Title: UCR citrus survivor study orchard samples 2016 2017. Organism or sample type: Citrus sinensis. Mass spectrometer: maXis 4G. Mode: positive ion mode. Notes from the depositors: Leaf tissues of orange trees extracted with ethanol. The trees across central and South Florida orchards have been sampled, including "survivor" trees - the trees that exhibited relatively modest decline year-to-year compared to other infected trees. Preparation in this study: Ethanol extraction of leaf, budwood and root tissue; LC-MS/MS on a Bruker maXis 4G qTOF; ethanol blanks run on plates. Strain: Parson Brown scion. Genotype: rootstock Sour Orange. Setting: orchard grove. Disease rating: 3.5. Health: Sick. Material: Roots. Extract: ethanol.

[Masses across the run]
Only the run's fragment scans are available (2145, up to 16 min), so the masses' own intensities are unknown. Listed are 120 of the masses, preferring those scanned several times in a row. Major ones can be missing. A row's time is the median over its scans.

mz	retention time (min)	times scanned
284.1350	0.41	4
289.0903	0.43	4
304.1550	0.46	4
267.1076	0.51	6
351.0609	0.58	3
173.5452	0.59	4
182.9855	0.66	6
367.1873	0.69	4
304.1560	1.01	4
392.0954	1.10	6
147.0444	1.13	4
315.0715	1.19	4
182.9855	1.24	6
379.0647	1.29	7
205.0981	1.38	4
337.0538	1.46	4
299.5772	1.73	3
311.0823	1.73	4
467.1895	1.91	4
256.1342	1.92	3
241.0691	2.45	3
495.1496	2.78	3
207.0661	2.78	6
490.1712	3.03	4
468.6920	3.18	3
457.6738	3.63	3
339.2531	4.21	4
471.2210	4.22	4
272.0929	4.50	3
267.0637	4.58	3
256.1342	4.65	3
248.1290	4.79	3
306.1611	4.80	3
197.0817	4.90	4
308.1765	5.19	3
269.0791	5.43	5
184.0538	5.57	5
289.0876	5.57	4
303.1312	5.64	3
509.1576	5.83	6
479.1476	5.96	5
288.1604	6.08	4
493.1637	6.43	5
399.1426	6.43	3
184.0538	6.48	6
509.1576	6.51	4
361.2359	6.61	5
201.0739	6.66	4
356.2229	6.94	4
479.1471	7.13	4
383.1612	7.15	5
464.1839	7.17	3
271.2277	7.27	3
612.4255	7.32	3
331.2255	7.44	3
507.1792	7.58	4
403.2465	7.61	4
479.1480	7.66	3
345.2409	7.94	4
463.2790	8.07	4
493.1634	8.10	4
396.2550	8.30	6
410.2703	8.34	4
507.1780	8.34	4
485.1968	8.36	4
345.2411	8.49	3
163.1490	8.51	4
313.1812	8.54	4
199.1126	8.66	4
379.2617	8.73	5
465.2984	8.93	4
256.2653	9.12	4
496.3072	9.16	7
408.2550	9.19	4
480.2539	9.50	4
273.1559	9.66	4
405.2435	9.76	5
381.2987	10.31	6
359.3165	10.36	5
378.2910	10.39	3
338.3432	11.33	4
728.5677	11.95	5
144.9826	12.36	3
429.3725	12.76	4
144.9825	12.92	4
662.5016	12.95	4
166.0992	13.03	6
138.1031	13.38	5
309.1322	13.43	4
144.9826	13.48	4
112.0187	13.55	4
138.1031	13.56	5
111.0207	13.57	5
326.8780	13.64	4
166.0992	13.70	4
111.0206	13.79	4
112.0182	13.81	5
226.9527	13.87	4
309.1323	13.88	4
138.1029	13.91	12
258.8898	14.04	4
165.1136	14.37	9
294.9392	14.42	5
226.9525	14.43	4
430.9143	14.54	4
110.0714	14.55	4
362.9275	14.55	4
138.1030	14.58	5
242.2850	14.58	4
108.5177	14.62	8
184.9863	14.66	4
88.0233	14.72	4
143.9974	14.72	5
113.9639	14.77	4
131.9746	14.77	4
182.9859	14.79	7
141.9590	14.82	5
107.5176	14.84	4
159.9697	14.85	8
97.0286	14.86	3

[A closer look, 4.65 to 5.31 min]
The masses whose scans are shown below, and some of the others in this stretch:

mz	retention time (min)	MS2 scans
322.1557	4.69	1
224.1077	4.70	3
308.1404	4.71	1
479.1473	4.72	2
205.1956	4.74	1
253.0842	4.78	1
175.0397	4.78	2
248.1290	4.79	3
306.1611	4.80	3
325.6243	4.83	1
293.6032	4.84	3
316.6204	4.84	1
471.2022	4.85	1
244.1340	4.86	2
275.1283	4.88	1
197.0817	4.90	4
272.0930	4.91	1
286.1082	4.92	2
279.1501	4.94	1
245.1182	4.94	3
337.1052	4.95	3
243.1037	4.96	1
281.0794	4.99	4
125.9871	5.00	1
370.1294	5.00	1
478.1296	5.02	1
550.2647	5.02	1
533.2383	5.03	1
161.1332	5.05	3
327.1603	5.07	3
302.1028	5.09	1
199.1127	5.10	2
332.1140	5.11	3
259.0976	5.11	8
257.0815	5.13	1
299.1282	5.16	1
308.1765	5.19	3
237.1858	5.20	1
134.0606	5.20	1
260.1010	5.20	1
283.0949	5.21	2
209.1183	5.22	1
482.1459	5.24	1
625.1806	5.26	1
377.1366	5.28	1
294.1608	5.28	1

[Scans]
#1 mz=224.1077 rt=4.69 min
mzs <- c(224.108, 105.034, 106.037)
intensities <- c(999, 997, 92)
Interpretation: Composition C15H14NO+; not identified further. Possibly formed in the source. Estimated probability 1.00.
Peak formulas, by exact mass:
  105.034 C7H5O+
  224.108 C15H14NO+ precursor

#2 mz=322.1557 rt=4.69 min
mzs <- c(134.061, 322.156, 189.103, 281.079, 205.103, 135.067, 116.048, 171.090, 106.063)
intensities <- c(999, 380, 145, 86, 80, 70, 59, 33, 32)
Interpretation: C19H20N3O2+; most likely C19H19N3O2 as [M+H]+. No structure assigned. Estimated probability 0.95.
Candidates for C19H19N3O2 [M+H]+, with the chance of each:
  0.13 CNc1ccccc1C(=O)N1CCOC(c2cccc(C#N)c2)C1 (in silico)
  0.87 something else
Peak formulas, by exact mass:
  116.048 C8H6N+
  134.061 C8H8NO+
  189.103 C11H13N2O+
  205.103 C16H13+
  322.156 C19H20N3O2+ precursor

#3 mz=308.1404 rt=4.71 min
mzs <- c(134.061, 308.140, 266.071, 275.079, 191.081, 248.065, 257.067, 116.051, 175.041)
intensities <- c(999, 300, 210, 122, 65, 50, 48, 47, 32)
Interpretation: C18H18N3O2+; most likely C18H17N3O2 as [M+H]+. No structure assigned. Estimated probability 0.95.
Candidates for C18H17N3O2 [M+H]+, with the chance of each:
  0.37 Anitrazafen, COc1ccc(-c2nnc(C)nc2-c2ccc(OC)cc2)cc1
  0.07 CNc1ccccc1C(=O)NCC(=O)c1c[nH]c2ccccc12 (in silico)
  0.56 something else
Peak formulas, by exact mass:
  134.061 C8H8NO+
  191.081 C10H11N2O2+
  308.140 C18H18N3O2+ precursor

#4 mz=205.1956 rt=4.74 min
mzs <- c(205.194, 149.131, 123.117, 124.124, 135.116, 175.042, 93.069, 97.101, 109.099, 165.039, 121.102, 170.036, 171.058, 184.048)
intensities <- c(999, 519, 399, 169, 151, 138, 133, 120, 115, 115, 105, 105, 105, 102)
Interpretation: Composition C15H25+; not identified further.

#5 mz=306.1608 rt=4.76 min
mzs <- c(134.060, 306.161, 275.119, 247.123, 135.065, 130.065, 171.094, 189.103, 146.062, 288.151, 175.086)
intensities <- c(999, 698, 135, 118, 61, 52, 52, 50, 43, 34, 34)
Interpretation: C19H20N3O+; most likely C19H19N3O as [M+H]+. No structure assigned. Estimated probability 1.00.
Peak formulas, by exact mass:
  130.065 C9H8N+
  134.060 C8H8NO+
  146.062 C9H8NO+
  171.094 C11H11N2+
  189.103 C11H13N2O+
  247.123 C17H15N2+ (loss of C2H5NO)
  275.119 C18H15N2O+ (loss of CH5N)
  306.161 C19H20N3O+ precursor

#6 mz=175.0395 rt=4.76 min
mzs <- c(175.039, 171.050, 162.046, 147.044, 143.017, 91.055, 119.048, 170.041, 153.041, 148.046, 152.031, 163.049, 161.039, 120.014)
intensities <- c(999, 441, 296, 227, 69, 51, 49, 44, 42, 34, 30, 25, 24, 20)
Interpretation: Best ion formula, uncertain: C10H7O3+.

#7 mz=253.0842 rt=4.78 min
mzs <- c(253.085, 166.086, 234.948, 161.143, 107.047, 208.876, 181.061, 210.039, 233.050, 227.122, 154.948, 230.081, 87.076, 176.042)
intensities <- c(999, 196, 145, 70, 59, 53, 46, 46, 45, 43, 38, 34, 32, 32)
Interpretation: Best ion formula, uncertain: C14H14NaO3+. This ion alone may not settle the call.

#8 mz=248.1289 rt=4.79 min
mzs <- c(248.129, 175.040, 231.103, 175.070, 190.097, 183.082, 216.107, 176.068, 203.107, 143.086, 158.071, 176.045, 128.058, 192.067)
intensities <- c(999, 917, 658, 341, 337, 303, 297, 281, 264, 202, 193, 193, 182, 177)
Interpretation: Best ion formula, uncertain: C14H18NO3+. Estimated probability 0.87.
Candidates, with the chance of each:
  0.24 Pindone, CC(C)(C)C(=O)C1C(=O)c2ccccc2C1=O as [M+NH4]+
  0.06 Fagaramide, CC(C)CNC(=O)C=Cc1ccc2c(c1)OCO2 as [M+H]+
  0.70 something else
Peak formulas, by exact mass:
  143.086 C11H11+
  175.040 C10H7O3+ (loss of C4H11N)
  183.082 C13H11O+
  192.067 C10H10NO3+ (loss of C4H8)
  203.107 C13H15O2+ (loss of CH3NO)
  231.103 C14H15O3+ (loss of NH3)
  248.129 C14H18NO3+ precursor

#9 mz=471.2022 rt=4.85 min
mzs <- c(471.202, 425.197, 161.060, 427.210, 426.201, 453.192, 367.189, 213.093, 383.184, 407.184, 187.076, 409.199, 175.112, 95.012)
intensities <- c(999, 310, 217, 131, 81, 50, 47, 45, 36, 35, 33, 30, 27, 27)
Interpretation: C26H30O8, [M+H]+: Limonin or an isomer (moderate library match). CC1(C)OC2CC(=O)OCC23C1CC(=O)C1(C)C3CCC2(C)C(c3ccoc3)OC(=O)C3OC321.
Peak formulas, by exact mass:
  95.012 C5H3O2+
  161.060 C10H9O2+
  187.076 C12H11O2+
  213.093 C14H13O2+
  367.189 C23H27O4+
  383.184 C23H27O5+ (loss of C3H4O3)
  407.184 C25H27O5+ (loss of CH2O2 + H2O)
  409.199 C25H29O5+ (loss of CH2O3)
  425.197 C25H29O6+ (loss of CH2O2)
  427.210 C25H31O6+ (loss of CO2)
  453.192 C26H29O7+ (loss of H2O)
  471.202 C26H31O8+ precursor

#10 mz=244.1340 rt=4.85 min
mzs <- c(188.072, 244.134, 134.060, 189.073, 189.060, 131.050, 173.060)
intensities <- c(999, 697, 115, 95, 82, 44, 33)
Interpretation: C15H18NO2+; most likely C15H17NO2 as [M+H]+. No structure assigned. Estimated probability 0.97.
Candidates for C15H17NO2 [M+H]+, with the chance of each:
  0.20 Cn1c(=O)c2c(c3ccccc31)OC(C)(C)CC2
  0.80 something else
Peak formulas, by exact mass:
  131.050 C9H7O+
  134.060 C8H8NO+
  188.072 C11H10NO2+ (loss of C4H8)
  244.134 C15H18NO2+ precursor

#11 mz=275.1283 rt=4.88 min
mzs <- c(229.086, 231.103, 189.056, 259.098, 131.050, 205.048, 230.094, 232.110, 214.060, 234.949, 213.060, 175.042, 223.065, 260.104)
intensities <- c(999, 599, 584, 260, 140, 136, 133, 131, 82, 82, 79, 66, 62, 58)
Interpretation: C16H19O4+; most likely C16H18O4 as [M+H]+. No structure assigned. Estimated probability 0.83.
Peak formulas, by exact mass:
  131.050 C9H7O+
  189.056 C11H9O3+ (loss of C5H10O)
  205.048 C11H9O4+ (loss of C5H10)
  229.086 C14H13O3+ (loss of C2H6O)
  231.103 C14H15O3+ (loss of C2H4O)
  259.098 C15H15O4+ (loss of CH4)

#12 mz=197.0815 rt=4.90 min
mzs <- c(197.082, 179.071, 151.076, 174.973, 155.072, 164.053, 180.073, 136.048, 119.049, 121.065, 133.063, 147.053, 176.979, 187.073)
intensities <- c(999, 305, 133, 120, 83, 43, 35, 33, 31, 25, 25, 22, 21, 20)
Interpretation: C10H13O4+; most likely C10H12O4 as [M+H]+. No structure assigned. A better scan would help confirm this. Estimated probability 0.78.
Candidates for C10H12O4 [M+H]+, with the chance of each:
  0.14 Xanthoxylin, COc1cc(O)c(C(C)=O)c(OC)c1
  0.07 COc1cc(O)c(C(C)=O)c(O)c1C
  0.06 Ebracteolata cpd B, COc1cc(O)c(C)c(O)c1C(C)=O
  0.03 2',6'-Dimethoxy-4'-hydroxyacetophenone, COc1cc(O)cc(OC)c1C(C)=O
  0.70 something else
Peak formulas, by exact mass:
  119.049 C8H7O+ (loss of C2H6O3)
  121.065 C8H9O+ (loss of C2H4O3)
  151.076 C9H11O2+ (loss of CH2O2)
  155.072 C8H11O3+ (loss of C2H2O)
  179.071 C10H11O3+ (loss of H2O)
  197.082 C10H13O4+ precursor

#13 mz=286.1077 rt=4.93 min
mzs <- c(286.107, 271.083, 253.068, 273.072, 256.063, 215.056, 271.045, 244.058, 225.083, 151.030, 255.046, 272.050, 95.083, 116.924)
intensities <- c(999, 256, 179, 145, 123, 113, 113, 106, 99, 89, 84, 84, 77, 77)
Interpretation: Best ion formula, uncertain: C16H16NO4+.

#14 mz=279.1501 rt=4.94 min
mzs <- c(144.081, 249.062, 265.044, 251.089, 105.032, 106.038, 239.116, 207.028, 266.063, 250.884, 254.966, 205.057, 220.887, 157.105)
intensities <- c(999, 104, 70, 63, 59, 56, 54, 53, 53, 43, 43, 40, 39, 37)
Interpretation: C18H19N2O+; most likely C18H18N2O as [M+H]+. No structure assigned. A better scan would help confirm this. Estimated probability 0.75.
Candidates for C18H18N2O [M+H]+, with the chance of each:
  0.15 N-[2-(1H-indol-3-yl)ethyl]-2-phenylacetamide, O=C(Cc1ccccc1)NCCc1c[nH]c2ccccc12
  0.85 something else
Peak formulas, by exact mass:
  144.081 C10H10N+

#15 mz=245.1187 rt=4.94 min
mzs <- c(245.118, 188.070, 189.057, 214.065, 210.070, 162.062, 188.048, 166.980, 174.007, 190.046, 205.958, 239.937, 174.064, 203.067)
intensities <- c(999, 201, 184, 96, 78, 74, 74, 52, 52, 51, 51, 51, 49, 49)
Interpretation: Composition C15H17O3+; not identified further. A better scan would help confirm this.

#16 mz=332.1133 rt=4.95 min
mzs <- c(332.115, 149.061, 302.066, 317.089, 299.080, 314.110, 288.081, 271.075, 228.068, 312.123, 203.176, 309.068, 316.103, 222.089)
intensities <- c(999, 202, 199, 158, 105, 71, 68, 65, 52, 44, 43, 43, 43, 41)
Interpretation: Best ion formula, uncertain: C17H18NO6+. Estimated probability 0.84.
Candidates for C17H17NO6 [M+H]+, with the chance of each:
  0.09 Atalafoline, COc1ccc2c(=O)c3c(O)c(OC)c(O)cc3n(C)c2c1OC
  0.05 Citibrasine, COc1c(OC)c(OC)c2c(c1O)c(=O)c1cccc(O)c1n2C
  0.86 something else
Peak formulas, by exact mass:
  149.061 C9H9O2+
  228.068 C13H10NO3+
  302.066 C15H12NO6+ (loss of C2H6)
  332.115 C17H18NO6+ precursor

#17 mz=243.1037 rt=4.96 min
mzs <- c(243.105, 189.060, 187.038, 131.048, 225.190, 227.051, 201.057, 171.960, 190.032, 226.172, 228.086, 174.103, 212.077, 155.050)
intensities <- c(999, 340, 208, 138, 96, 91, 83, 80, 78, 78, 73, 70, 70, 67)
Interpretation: Composition C15H15O3+; not identified further. A better scan would help confirm this.

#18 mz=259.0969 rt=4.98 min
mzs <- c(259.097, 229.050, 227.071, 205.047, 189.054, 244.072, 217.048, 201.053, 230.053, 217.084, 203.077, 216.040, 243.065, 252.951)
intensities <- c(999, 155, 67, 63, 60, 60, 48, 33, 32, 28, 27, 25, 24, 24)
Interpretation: Composition C15H15O4+; not identified further. A better scan would help confirm this. Estimated probability 0.98.
Peak formulas, by exact mass:
  189.054 C11H9O3+ (loss of C4H6O)
  217.048 C12H9O4+ (loss of C3H6)
  227.071 C14H11O3+ (loss of CH4O)
  229.050 C13H9O4+ (loss of C2H6)
  243.065 C14H11O4+ (loss of CH4)
  259.097 C15H15O4+ precursor

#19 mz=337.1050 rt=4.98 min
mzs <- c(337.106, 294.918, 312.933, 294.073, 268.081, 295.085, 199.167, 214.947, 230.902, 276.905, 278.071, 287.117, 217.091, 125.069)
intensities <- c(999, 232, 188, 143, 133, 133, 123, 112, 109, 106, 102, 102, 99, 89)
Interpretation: Composition C18H18NaO5+; not identified further. This ion alone may not settle the call. Some main peaks are unassigned, so the spectrum may be mixed.

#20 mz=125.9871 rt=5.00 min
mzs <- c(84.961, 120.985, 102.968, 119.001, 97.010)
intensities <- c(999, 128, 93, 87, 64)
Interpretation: Reads as inorganic or metal-containing ion. Estimated probability 0.80.

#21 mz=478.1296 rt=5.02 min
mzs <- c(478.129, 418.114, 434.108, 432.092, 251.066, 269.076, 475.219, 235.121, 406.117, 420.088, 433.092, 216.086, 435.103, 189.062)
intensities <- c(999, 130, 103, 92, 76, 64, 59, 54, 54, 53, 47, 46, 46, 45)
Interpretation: Mass differences fit C2H6O to 432.092.

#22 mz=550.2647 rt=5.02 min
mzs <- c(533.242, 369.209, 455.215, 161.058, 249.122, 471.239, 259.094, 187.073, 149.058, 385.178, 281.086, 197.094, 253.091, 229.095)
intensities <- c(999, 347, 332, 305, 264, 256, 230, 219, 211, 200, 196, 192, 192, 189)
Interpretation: Mass differences fit NH3 to 533.242.

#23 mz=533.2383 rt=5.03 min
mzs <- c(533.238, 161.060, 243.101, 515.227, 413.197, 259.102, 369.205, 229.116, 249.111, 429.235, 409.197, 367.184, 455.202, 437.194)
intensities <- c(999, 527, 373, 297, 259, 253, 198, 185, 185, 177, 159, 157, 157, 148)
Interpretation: Best ion formula, uncertain: C28H37O10+. Estimated probability 0.58.
Peak formulas, by exact mass:
  161.060 C10H9O2+
  243.101 C15H15O3+
  249.111 C14H17O4+
  259.102 C8H19O9+
  369.205 C23H29O4+
  413.197 C24H29O6+
  437.194 C26H29O6+
  515.227 C28H35O9+ (loss of H2O)
  533.238 C28H37O10+ precursor

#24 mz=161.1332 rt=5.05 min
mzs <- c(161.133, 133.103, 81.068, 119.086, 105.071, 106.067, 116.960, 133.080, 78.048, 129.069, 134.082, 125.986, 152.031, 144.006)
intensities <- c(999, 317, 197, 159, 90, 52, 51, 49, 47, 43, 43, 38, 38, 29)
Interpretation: Best ion formula, uncertain: C12H17+. Estimated probability 0.90.
Peak formulas, by exact mass:
  105.071 C8H9+ (loss of C4H8)
  119.086 C9H11+ (loss of C3H6)
  133.103 C10H13+ (loss of C2H4)
  161.133 C12H17+ precursor

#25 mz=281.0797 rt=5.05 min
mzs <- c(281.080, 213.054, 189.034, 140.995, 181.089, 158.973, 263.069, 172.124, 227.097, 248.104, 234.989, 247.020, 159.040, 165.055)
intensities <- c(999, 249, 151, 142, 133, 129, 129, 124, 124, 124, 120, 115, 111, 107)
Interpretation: Composition C15H14NaO4+; not identified further. This ion alone may not settle the call.

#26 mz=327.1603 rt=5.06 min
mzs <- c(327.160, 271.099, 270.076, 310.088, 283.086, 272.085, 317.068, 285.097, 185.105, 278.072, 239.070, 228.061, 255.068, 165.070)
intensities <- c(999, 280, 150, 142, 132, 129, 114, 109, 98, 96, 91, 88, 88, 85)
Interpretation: Best ion formula, uncertain: C20H23O4+. A better scan would help confirm this.

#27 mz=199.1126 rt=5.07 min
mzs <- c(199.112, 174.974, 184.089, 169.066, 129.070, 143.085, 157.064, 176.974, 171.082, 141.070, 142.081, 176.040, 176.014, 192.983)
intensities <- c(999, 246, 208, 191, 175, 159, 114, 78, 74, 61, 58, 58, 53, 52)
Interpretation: Composition C14H15O+; not identified further. A better scan would help confirm this.

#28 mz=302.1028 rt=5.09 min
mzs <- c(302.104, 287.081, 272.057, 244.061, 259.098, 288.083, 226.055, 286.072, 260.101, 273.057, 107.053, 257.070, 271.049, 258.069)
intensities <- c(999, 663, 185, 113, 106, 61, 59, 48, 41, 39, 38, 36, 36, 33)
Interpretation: C16H16NO5+; most likely C16H15NO5 as [M+H]+. No structure assigned. Estimated probability 0.84.
Peak formulas, by exact mass:
  244.061 C13H10NO4+ (loss of C3H6O)
  259.098 C15H15O4+ (loss of HNCO)
  272.057 C14H10NO5+ (loss of C2H6)
  286.072 C15H12NO5+ (loss of CH4)

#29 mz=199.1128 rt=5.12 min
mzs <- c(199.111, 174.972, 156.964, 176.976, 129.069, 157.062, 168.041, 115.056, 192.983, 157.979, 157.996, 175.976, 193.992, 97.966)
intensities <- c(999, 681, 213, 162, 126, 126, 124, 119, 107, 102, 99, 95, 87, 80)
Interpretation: Composition C14H15O+; not identified further. A better scan would help confirm this. Some main peaks are unassigned, so the spectrum may be mixed.

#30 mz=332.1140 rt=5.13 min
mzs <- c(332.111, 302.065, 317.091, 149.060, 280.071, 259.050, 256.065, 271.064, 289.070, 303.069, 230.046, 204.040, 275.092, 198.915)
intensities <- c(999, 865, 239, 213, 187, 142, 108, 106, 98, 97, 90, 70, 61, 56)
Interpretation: C17H18NO6+; most likely C17H17NO6 as [M+H]+. No structure assigned. Estimated probability 0.88. Likely class: Quinolines and derivatives.
Candidates for C17H17NO6 [M+H]+, with the chance of each:
  0.16 Citibrasine, COc1c(OC)c(OC)c2c(c1O)c(=O)c1cccc(O)c1n2C
  0.08 1,6-dihydroxy-3,4,5-trimethoxy-10-methylacridin-9-one, COc1cc(O)c2c(=O)c3ccc(O)c(OC)c3n(C)c2c1OC
  0.04 Atalafoline, COc1ccc2c(=O)c3c(O)c(OC)c(O)cc3n(C)c2c1OC
  0.72 something else
Peak formulas, by exact mass:
  149.060 C9H9O2+
  230.046 C12H8NO4+
  275.092 C15H15O5+ (loss of C2H3NO)
  289.070 C15H13O6+ (loss of C2H5N)
  302.065 C15H12NO6+ (loss of C2H6)
  332.111 C17H18NO6+ precursor

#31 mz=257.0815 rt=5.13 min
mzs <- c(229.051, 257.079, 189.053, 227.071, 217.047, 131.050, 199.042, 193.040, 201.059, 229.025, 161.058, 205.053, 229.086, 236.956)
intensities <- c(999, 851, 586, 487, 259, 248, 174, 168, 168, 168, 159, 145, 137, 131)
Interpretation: Composition C15H13O4+; not identified further.

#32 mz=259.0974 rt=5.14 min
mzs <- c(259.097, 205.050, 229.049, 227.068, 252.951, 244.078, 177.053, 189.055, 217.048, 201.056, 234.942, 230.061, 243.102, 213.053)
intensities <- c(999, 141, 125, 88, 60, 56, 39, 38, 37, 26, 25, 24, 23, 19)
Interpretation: C15H15O4+; most likely C15H14O4 as [M+H]+. No structure assigned.

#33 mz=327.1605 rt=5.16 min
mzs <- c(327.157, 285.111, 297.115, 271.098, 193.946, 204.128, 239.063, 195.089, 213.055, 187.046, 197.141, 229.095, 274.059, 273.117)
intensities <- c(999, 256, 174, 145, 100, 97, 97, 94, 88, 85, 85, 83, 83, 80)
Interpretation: Composition C20H23O4+; not identified further. A better scan would help confirm this.

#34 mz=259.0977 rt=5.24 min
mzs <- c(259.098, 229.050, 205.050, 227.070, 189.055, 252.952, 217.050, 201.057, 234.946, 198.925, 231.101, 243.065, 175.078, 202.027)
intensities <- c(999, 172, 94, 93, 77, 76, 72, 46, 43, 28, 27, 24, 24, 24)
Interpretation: C15H15O4+; most likely C15H14O4 as [M+H]+. No structure assigned. Estimated probability 0.79.
Peak formulas, by exact mass:
  189.055 C11H9O3+ (loss of C4H6O)
  201.057 C12H9O3+ (loss of C3H6O)
  205.050 C11H9O4+ (loss of C4H6)
  217.050 C12H9O4+ (loss of C3H6)
  227.070 C14H11O3+ (loss of CH4O)
  229.050 C13H9O4+ (loss of C2H6)
  231.101 C14H15O3+ (loss of CO)
  243.065 C14H11O4+ (loss of CH4)
  259.098 C15H15O4+ precursor

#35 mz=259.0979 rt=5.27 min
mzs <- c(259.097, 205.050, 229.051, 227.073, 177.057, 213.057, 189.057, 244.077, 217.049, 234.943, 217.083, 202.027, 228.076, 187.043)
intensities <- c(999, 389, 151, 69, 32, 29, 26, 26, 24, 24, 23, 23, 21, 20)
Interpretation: C15H15O4+; most likely C15H14O4 as [M+H]+. No structure assigned. Estimated probability 0.82.
Candidates for C15H14O4 [M+H]+, with the chance of each:
  0.24 Xanthoxyletin, COc1c2c(cc3oc(=O)ccc13)OC(C)(C)C=C2
  0.07 5-Methoxyseselin, COc1cc2c(c3oc(=O)ccc13)C=CC(C)(C)O2
  0.69 something else
Peak formulas, by exact mass:
  189.057 C11H9O3+ (loss of C4H6O)
  205.050 C11H9O4+ (loss of C4H6)
  217.049 C12H9O4+ (loss of C3H6)
  229.051 C13H9O4+ (loss of C2H6)
  259.097 C15H15O4+ precursor

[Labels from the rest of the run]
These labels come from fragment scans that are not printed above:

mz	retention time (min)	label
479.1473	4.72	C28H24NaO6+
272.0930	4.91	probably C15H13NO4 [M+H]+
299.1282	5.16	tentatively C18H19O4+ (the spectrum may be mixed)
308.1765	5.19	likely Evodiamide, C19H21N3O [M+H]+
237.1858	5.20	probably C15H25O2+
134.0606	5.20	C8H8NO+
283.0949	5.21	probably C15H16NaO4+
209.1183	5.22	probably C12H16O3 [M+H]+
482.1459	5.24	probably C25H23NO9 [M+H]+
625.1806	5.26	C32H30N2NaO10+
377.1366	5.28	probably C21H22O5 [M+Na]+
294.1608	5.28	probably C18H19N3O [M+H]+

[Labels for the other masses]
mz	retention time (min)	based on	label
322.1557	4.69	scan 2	probably C19H19N3O2 [M+H]+
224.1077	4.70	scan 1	C15H14NO+
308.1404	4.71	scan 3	probably C18H17N3O2 [M+H]+
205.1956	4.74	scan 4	probably C15H25+
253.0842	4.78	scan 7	tentatively C14H14NaO3+
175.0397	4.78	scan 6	tentatively C10H7O3+
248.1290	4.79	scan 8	tentatively C14H18NO3+
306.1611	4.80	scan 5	probably C19H19N3O [M+H]+
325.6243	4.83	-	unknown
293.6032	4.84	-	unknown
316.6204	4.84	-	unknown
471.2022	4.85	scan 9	tentatively Limonin or an isomer, C26H30O8 [M+H]+
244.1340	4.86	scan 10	probably C15H17NO2 [M+H]+
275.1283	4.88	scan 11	probably C16H18O4 [M+H]+
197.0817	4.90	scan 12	probably C10H12O4 [M+H]+
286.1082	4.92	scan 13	tentatively C16H16NO4+
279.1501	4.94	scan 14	probably C18H18N2O [M+H]+
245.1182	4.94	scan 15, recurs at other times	probably C15H17O3+ (perhaps background, or a peak's tail)
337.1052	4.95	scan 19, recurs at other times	probably C18H18NaO5+ (the spectrum may be mixed) (perhaps background, or a peak's tail)
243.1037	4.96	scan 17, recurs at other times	probably C15H15O3+ (perhaps background, or a peak's tail)
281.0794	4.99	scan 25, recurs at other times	probably C15H14NaO4+ (perhaps background, or a peak's tail)
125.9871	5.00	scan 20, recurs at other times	probably an inorganic or metal-containing ion (perhaps background, or a peak's tail)
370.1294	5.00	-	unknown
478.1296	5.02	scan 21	unknown
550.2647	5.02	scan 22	unknown
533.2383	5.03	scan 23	tentatively C28H37O10+
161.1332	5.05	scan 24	tentatively C12H17+
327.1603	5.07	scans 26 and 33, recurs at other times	tentatively C20H23O4+ (perhaps background, or a peak's tail)
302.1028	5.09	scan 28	probably C16H15NO5 [M+H]+
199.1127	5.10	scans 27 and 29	probably C14H15O+
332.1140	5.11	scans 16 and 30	probably C17H17NO6 [M+H]+
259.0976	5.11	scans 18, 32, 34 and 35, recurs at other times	probably C15H14O4 [M+H]+ (perhaps background, or a peak's tail)
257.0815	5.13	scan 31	probably C15H13O4+
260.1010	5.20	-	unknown